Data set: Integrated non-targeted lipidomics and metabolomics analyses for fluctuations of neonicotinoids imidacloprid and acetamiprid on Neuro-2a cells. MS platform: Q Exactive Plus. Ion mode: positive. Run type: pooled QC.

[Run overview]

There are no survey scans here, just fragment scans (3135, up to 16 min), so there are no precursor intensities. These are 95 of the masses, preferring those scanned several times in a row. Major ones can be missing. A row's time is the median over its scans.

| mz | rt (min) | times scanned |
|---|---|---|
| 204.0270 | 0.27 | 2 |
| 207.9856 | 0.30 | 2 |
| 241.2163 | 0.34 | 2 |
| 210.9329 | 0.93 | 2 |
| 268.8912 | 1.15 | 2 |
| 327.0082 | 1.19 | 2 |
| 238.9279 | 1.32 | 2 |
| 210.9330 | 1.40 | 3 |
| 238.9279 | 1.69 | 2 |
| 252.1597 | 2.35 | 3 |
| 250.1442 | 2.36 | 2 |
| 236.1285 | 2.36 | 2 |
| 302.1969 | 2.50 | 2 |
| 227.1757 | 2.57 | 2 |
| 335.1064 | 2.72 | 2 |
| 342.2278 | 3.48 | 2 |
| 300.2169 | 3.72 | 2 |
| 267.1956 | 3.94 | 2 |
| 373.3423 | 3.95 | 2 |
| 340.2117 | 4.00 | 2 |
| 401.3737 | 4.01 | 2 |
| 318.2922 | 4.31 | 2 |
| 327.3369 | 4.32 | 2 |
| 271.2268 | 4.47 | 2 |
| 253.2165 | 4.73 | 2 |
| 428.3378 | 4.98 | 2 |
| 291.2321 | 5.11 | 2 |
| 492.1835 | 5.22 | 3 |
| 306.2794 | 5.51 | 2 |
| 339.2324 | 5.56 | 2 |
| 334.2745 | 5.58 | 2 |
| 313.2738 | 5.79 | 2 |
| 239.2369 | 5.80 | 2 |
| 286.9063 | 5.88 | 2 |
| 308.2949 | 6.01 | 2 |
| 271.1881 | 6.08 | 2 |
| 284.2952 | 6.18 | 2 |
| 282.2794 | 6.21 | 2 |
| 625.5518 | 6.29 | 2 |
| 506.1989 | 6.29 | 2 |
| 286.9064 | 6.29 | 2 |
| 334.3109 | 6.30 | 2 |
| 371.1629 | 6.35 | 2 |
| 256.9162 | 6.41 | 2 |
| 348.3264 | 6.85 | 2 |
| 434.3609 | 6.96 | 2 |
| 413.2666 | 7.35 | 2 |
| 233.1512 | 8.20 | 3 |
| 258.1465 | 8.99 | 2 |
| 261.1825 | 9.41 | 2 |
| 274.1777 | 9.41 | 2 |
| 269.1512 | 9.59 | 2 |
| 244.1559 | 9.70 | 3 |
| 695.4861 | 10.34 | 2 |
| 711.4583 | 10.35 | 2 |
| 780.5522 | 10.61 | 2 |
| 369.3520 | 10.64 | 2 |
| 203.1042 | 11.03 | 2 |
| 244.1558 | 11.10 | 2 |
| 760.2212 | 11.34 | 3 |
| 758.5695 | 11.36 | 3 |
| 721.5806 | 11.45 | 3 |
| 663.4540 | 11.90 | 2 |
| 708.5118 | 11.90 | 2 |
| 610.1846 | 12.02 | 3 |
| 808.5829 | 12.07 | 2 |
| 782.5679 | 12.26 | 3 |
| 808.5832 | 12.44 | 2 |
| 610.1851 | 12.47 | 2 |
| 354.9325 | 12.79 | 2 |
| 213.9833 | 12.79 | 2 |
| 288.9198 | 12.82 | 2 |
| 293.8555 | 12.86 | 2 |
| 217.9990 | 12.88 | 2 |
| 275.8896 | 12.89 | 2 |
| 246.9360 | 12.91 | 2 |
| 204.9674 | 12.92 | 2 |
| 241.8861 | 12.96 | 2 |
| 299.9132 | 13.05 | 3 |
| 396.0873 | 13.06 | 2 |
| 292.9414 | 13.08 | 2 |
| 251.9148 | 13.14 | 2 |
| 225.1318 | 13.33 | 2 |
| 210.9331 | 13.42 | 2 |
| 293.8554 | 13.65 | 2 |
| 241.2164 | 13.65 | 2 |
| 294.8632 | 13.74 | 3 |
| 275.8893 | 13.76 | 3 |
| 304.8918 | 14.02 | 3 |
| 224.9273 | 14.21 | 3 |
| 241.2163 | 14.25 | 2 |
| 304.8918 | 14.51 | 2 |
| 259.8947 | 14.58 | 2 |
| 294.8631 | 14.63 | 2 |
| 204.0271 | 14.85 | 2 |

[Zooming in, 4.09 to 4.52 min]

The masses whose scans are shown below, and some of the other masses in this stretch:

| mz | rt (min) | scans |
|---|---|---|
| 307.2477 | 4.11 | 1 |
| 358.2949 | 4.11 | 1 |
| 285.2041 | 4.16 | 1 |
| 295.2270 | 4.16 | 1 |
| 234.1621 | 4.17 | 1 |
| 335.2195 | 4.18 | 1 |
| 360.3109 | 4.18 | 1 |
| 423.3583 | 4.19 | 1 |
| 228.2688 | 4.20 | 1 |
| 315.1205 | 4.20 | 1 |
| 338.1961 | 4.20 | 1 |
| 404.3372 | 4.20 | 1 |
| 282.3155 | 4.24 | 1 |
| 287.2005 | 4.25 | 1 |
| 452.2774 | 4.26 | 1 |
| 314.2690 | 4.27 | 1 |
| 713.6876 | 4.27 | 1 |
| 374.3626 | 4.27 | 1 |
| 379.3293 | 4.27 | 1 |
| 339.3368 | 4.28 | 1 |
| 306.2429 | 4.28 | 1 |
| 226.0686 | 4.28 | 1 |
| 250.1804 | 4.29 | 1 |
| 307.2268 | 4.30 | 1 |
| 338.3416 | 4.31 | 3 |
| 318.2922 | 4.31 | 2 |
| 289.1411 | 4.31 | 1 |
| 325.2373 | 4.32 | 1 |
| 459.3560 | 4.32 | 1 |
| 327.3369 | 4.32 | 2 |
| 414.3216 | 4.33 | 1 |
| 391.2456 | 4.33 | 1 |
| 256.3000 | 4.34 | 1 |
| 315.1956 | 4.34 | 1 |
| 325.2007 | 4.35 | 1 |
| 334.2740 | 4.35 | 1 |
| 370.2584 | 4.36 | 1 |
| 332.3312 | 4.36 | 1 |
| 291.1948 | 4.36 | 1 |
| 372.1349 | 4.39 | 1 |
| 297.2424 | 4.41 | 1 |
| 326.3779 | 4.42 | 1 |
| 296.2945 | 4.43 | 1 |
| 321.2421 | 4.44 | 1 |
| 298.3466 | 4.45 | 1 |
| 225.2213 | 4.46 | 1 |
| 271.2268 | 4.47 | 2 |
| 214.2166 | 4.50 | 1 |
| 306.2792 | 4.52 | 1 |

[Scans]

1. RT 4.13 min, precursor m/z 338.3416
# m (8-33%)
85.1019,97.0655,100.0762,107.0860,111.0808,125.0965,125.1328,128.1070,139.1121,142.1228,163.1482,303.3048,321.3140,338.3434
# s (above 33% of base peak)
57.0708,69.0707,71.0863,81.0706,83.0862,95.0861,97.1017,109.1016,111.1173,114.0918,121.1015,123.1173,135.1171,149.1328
Ion C22H44NO+, likely [M+H]+ of C22H43NO; structure open. Likely class: Fatty Acyls.
Peak assignments: 338.3434 precursor | 303.3048 C22H39+ | 163.1482 C12H19+ | 149.1328 C11H17+ | 142.1228 C8H16NO+ | 139.1121 C9H15O+ | 135.1171 C10H15+ | 128.1070 C7H14NO+ | 125.1328 C9H17+ | 125.0965 C8H13O+ | 123.1173 C9H15+ | 121.1015 C9H13+ | 114.0918 C6H12NO+ | 111.1173 C8H15+ | 111.0808 C7H11O+ | 109.1016 C8H13+ | 107.0860 C8H11+ | 100.0762 C5H10NO+ | 97.1017 C7H13+ | 97.0655 C6H9O+ | 95.0861 C7H11+ | 85.1019 C6H13+ | 83.0862 C6H11+ | 81.0706 C6H9+ | 71.0863 C5H11+ | 69.0707 C5H9+ | 57.0708 C4H9+

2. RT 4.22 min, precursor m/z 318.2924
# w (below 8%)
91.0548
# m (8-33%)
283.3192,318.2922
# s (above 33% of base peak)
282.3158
Ion formula C19H41ClN+; adduct and structure open. Likely class: Organonitrogen compounds.
Peak assignments: 318.2922 precursor | 282.3158 C19H40N+

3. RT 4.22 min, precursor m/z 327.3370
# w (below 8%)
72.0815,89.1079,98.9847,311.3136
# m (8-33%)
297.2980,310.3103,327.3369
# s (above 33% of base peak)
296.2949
Ion C20H43N2O+, likely [M+H]+ of C20H42N2O; structure open.
Possible structures for C20H42N2O [M+H]+ (probability): 29% N-[3-(methylamino)propyl]hexadecanamide, CCCCCCCCCCCCCCCC(=O)NCCCNC | 71% not listed
Peak assignments: 327.3369 precursor | 296.2949 C19H38NO+

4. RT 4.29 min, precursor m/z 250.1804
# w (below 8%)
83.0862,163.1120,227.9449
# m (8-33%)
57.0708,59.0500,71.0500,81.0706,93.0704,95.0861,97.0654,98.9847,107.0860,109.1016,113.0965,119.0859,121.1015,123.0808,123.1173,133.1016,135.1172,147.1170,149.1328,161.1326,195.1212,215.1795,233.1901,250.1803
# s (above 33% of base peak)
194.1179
Ion C15H24NO2+, likely [M+H]+ of C15H23NO2; structure open.
Peak assignments: 250.1803 precursor | 194.1179 C11H16NO2+ | 163.1120 C11H15O+ | 161.1326 C12H17+ | 149.1328 C11H17+ | 147.1170 C11H15+ | 135.1172 C10H15+ | 133.1016 C10H13+ | 123.1173 C9H15+ | 123.0808 C8H11O+ | 121.1015 C9H13+ | 119.0859 C9H11+ | 113.0965 C7H13O+ | 109.1016 C8H13+ | 107.0860 C8H11+ | 97.0654 C6H9O+ | 95.0861 C7H11+ | 93.0704 C7H9+ | 83.0862 C6H11+ | 81.0706 C6H9+ | 71.0500 C4H7O+ | 59.0500 C3H7O+ | 57.0708 C4H9+

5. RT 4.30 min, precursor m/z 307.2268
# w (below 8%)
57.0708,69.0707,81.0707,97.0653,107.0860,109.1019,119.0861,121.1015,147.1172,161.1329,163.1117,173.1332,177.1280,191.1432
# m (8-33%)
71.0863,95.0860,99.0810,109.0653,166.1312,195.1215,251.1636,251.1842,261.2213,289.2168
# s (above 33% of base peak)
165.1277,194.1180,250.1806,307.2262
Ion formula probably C19H31O3+. This ion alone may not settle the call. Much of the strong signal is not assigned to this ion.

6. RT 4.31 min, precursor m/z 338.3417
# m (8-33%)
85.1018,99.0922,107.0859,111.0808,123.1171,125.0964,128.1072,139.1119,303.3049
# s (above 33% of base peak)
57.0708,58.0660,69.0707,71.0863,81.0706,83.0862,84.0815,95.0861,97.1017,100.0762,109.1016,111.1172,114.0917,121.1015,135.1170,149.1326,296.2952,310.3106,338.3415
[M+H]+ of C22H43NO. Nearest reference: FA 22:1 amide; the fit is partial. The chain is known only by its carbons and double bonds. Compound class: fatty acid amide.
Peak assignments: 338.3415 precursor | 303.3049 C22H39+ | 149.1326 C11H17+ | 139.1119 C9H15O+ | 135.1170 C10H15+ | 128.1072 C7H14NO+ | 125.0964 C8H13O+ | 123.1171 C9H15+ | 121.1015 C9H13+ | 114.0917 C6H12NO+ | 111.1172 C8H15+ | 111.0808 C7H11O+ | 109.1016 C8H13+ | 107.0859 C8H11+ | 100.0762 C5H10NO+ | 97.1017 C7H13+ | 95.0861 C7H11+ | 85.1018 C6H13+ | 83.0862 C6H11+ | 81.0706 C6H9+ | 71.0863 C5H11+ | 69.0707 C5H9+ | 57.0708 C4H9+

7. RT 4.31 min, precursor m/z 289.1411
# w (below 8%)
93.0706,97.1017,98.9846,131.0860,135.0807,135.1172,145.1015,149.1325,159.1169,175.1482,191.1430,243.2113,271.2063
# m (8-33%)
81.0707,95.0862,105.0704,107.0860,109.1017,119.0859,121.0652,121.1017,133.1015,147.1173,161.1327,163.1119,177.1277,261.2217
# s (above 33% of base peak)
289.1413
Ion C15H22NaO4+, likely [M+Na]+ of C15H22O4; structure open.
Peak assignments: 289.1413 precursor | 191.1430 C13H19O+ | 177.1277 C12H17O+ | 175.1482 C13H19+ | 163.1119 C11H15O+ | 161.1327 C12H17+ | 159.1169 C12H15+ | 149.1325 C11H17+ | 147.1173 C11H15+ | 145.1015 C11H13+ | 135.1172 C10H15+ | 135.0807 C9H11O+ | 133.1015 C10H13+ | 131.0860 C10H11+ | 121.1017 C9H13+ | 121.0652 C8H9O+ | 119.0859 C9H11+ | 109.1017 C8H13+ | 107.0860 C8H11+ | 105.0704 C8H9+ | 97.1017 C7H13+ | 95.0862 C7H11+ | 93.0706 C7H9+ | 81.0707 C6H9+

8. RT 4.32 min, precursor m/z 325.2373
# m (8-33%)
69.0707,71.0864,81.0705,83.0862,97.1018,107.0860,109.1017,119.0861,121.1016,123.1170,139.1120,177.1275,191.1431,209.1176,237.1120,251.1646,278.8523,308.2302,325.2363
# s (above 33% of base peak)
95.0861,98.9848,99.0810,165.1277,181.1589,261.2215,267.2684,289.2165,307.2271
Ion C19H33O4+, likely [M+H]+ of C19H32O4; structure open.
Peak assignments: 325.2363 precursor | 307.2271 C19H31O3+ | 289.2165 C19H29O2+ | 261.2215 C18H29O+ | 251.1646 C15H23O3+ | 209.1176 C12H17O3+ | 191.1431 C13H19O+ | 181.1589 C12H21O+ | 177.1275 C12H17O+ | 165.1277 C11H17O+ | 139.1120 C9H15O+ | 123.1170 C9H15+ | 121.1016 C9H13+ | 119.0861 C9H11+ | 109.1017 C8H13+ | 107.0860 C8H11+ | 99.0810 C6H11O+ | 97.1018 C7H13+ | 95.0861 C7H11+ | 83.0862 C6H11+ | 81.0705 C6H9+ | 71.0864 C5H11+ | 69.0707 C5H9+

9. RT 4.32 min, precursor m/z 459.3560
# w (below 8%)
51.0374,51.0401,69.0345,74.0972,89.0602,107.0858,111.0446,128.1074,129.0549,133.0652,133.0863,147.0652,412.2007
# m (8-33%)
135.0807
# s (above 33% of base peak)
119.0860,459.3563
By mass alone: 135.0807 C9H11O+, 119.0860 C9H11+. No formula scored well. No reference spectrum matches.

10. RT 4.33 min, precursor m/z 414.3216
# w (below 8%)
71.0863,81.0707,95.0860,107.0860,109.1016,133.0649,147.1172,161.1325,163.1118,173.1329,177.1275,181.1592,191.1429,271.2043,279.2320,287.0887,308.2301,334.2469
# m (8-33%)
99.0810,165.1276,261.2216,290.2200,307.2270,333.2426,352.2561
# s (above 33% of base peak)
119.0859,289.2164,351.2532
Ion C23H44NO5+, likely [M+NH4]+ of C23H40O5; structure open.
Peak assignments: 351.2532 C21H35O4+ | 333.2426 C21H33O3+ | 191.1429 C13H19O+ | 181.1592 C12H21O+ | 177.1275 C12H17O+ | 165.1276 C11H17O+ | 119.0859 C9H11+ | 99.0810 C6H11O+ | 95.0860 C7H11+ | 71.0863 C5H11+

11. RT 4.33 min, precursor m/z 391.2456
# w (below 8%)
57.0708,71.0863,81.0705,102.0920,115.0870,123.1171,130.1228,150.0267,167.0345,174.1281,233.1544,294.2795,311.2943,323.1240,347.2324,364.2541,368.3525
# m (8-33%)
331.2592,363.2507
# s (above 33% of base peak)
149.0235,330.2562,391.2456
Ion formula probably C21H36NaO5+.
Peak assignments: 391.2456 precursor | 363.2507 C20H36NaO4+ | 233.1544 C15H21O2+ | 167.0345 C8H7O4+ | 149.0235 C8H5O3+ | 123.1171 C9H15+ | 71.0863 C5H11+ | 57.0708 C4H9+

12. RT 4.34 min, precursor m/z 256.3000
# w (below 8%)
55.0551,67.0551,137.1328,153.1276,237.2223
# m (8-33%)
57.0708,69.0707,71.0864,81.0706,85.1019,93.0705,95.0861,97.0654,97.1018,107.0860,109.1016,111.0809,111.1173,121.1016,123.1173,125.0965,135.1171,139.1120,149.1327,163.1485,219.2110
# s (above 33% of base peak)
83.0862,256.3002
Ion formula probably C17H38N+.

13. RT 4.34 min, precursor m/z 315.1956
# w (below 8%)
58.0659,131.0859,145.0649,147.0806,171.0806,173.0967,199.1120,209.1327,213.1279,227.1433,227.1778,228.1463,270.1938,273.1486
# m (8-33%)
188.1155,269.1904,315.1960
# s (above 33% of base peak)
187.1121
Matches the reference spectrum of 1,4a-dimethyl-9-oxo-7-propan-2-yl-3,4,10,10a-tetrahydro-2H-phenanthrene-1-carboxylic acid. Formula C20H26O3, ion [M+H]+, structure CC(C)c1ccc2c(c1)C(=O)CC1C(C)(C(=O)O)CCCC21C. Compound class: Prenol lipids.
Peak assignments: 315.1960 precursor | 273.1486 C17H21O3+ | 269.1904 C19H25O+ | 227.1433 C16H19O+ | 213.1279 C15H17O+ | 209.1327 C16H17+ | 199.1120 C14H15O+ | 187.1121 C13H15O+ | 173.0967 C12H13O+ | 171.0806 C12H11O+ | 147.0806 C10H11O+ | 145.0649 C10H9O+ | 131.0859 C10H11+

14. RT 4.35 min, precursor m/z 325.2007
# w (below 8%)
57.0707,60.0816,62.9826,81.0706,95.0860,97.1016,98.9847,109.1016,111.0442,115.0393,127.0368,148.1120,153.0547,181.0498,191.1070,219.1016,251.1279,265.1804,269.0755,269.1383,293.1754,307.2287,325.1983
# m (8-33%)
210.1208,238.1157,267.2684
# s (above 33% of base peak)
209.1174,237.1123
Ion C18H29O5+, likely [M+H]+ of C18H28O5; structure open.
Peak assignments: 325.1983 precursor | 269.1383 C14H21O5+ | 237.1123 C13H17O4+ | 209.1174 C12H17O3+ | 181.0498 C9H9O4+ | 57.0707 C4H9+

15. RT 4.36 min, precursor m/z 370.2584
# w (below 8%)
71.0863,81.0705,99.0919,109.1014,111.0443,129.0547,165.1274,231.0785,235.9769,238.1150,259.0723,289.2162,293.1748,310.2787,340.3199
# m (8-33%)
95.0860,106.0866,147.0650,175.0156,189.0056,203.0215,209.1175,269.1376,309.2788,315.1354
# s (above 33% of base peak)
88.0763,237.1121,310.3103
Ion formula probably C20H36NO5+. This scan alone may not settle the call. Much of the strong signal is not assigned to this ion.

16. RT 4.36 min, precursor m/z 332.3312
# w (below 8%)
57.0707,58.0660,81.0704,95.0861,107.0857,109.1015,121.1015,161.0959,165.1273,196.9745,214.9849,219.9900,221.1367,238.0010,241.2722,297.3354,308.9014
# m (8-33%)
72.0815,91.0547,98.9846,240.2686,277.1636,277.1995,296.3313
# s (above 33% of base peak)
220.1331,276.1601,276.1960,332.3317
Ion formula C23H42N+; adduct and structure open. This scan alone may not settle the call. Much of the strong signal is not assigned to this ion.

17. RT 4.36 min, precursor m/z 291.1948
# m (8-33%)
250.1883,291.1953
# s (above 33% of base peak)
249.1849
Tentatively Octinoxate, CCCCC(CC)COC(=O)C=Cc1ccc(OC)cc1 (C18H26O3, [M+H]+). This scan alone may not settle the call.
Possible structures for C18H26O3 [M+H]+ (probability): 58% Octinoxate, CCCCC(CC)COC(=O)C=Cc1ccc(OC)cc1 | 42% not listed
Peak assignments: 291.1953 precursor | 249.1849 C16H25O2+

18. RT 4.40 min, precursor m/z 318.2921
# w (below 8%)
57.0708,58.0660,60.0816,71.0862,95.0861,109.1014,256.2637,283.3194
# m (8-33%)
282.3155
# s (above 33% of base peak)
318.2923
Ion formula probably C19H41ClN+. This scan alone may not settle the call.
Peak assignments: 318.2923 precursor | 282.3155 C19H40N+ | 71.0862 C5H11+ | 60.0816 C3H10N+ | 58.0660 C3H8N+ | 57.0708 C4H9+

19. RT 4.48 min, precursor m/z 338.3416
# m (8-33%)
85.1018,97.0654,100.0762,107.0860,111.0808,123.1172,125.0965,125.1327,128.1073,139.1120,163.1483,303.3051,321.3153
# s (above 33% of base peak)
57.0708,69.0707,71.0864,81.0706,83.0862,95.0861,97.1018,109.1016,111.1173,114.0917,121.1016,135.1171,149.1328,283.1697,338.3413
Ion formula C22H44NO+; adduct and structure open. Likely class: Fatty Acyls.
Peak assignments: 338.3413 precursor | 321.3153 C22H41O+ | 303.3051 C22H39+ | 163.1483 C12H19+ | 149.1328 C11H17+ | 139.1120 C9H15O+ | 135.1171 C10H15+ | 128.1073 C7H14NO+ | 125.1327 C9H17+ | 125.0965 C8H13O+ | 123.1172 C9H15+ | 121.1016 C9H13+ | 114.0917 C6H12NO+ | 111.1173 C8H15+ | 111.0808 C7H11O+ | 109.1016 C8H13+ | 107.0860 C8H11+ | 100.0762 C5H10NO+ | 97.1018 C7H13+ | 97.0654 C6H9O+ | 95.0861 C7H11+ | 85.1018 C6H13+ | 83.0862 C6H11+ | 81.0706 C6H9+ | 71.0864 C5H11+ | 69.0707 C5H9+ | 57.0708 C4H9+

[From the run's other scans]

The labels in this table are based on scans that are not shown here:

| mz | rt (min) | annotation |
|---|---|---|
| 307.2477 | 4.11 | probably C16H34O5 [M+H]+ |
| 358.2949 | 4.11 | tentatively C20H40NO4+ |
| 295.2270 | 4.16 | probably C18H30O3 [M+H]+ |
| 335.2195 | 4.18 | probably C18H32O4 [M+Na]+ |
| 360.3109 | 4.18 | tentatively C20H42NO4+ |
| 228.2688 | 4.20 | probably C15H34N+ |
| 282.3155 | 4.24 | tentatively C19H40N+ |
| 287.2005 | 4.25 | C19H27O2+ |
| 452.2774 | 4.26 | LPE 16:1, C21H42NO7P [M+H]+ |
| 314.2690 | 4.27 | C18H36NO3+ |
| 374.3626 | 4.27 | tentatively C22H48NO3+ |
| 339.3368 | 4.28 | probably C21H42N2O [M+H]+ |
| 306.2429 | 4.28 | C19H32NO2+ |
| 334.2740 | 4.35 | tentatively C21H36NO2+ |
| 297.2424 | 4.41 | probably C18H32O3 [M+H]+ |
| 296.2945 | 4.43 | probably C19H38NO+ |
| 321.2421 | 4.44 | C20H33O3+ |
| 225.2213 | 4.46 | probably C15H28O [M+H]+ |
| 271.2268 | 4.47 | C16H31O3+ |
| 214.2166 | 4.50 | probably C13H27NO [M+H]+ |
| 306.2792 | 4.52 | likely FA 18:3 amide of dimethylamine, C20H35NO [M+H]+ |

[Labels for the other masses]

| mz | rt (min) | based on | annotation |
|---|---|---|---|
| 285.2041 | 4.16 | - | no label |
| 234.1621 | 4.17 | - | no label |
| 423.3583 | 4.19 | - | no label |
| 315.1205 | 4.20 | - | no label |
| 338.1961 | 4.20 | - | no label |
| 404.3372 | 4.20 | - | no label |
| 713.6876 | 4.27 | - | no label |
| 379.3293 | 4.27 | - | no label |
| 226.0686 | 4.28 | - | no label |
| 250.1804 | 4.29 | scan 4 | probably C15H23NO2 [M+H]+ |
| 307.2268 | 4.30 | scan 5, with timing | probably [M+H-H2O]+ of the molecule that gives 325.2373 (C19H32O4) |
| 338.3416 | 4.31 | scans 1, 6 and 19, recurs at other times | tentatively FA 22:1 amide or an isomer, C22H43NO [M+H]+, usually a lab contaminant (perhaps background, or a peak's tail) |
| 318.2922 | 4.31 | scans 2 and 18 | C19H41ClN+ |
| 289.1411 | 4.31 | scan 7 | probably C15H22O4 [M+Na]+ |
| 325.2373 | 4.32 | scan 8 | probably C19H32O4 [M+H]+ |
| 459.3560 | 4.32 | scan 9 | no label |
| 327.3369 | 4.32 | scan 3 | probably C20H42N2O [M+H]+ |
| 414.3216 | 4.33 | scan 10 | probably C23H40O5 [M+NH4]+ |
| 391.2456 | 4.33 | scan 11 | tentatively C21H36NaO5+ |
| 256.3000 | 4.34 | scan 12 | tentatively C17H38N+ |
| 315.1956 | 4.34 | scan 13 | putatively 1,4a-dimethyl-9-oxo-7-propan-2-yl-3,4,10,10a-tetrahydro-2H-phenanthrene-1-carboxylic acid, C20H26O3 [M+H]+ |
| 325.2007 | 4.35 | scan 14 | probably C18H28O5 [M+H]+ |
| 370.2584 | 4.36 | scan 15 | tentatively C20H36NO5+ (the spectrum may be mixed) |
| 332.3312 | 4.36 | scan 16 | probably C23H42N+ (the spectrum may be mixed) |
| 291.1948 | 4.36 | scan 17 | tentatively Octinoxate, C18H26O3 [M+H]+, usually a lab contaminant |
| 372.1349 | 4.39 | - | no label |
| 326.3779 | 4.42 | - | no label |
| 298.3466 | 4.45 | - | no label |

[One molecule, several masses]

- At 4.32 min, 2 masses probably come from one molecule, C19H32O4: 325.2373 [M+H]+ and 307.2268 [M+H-H2O]+.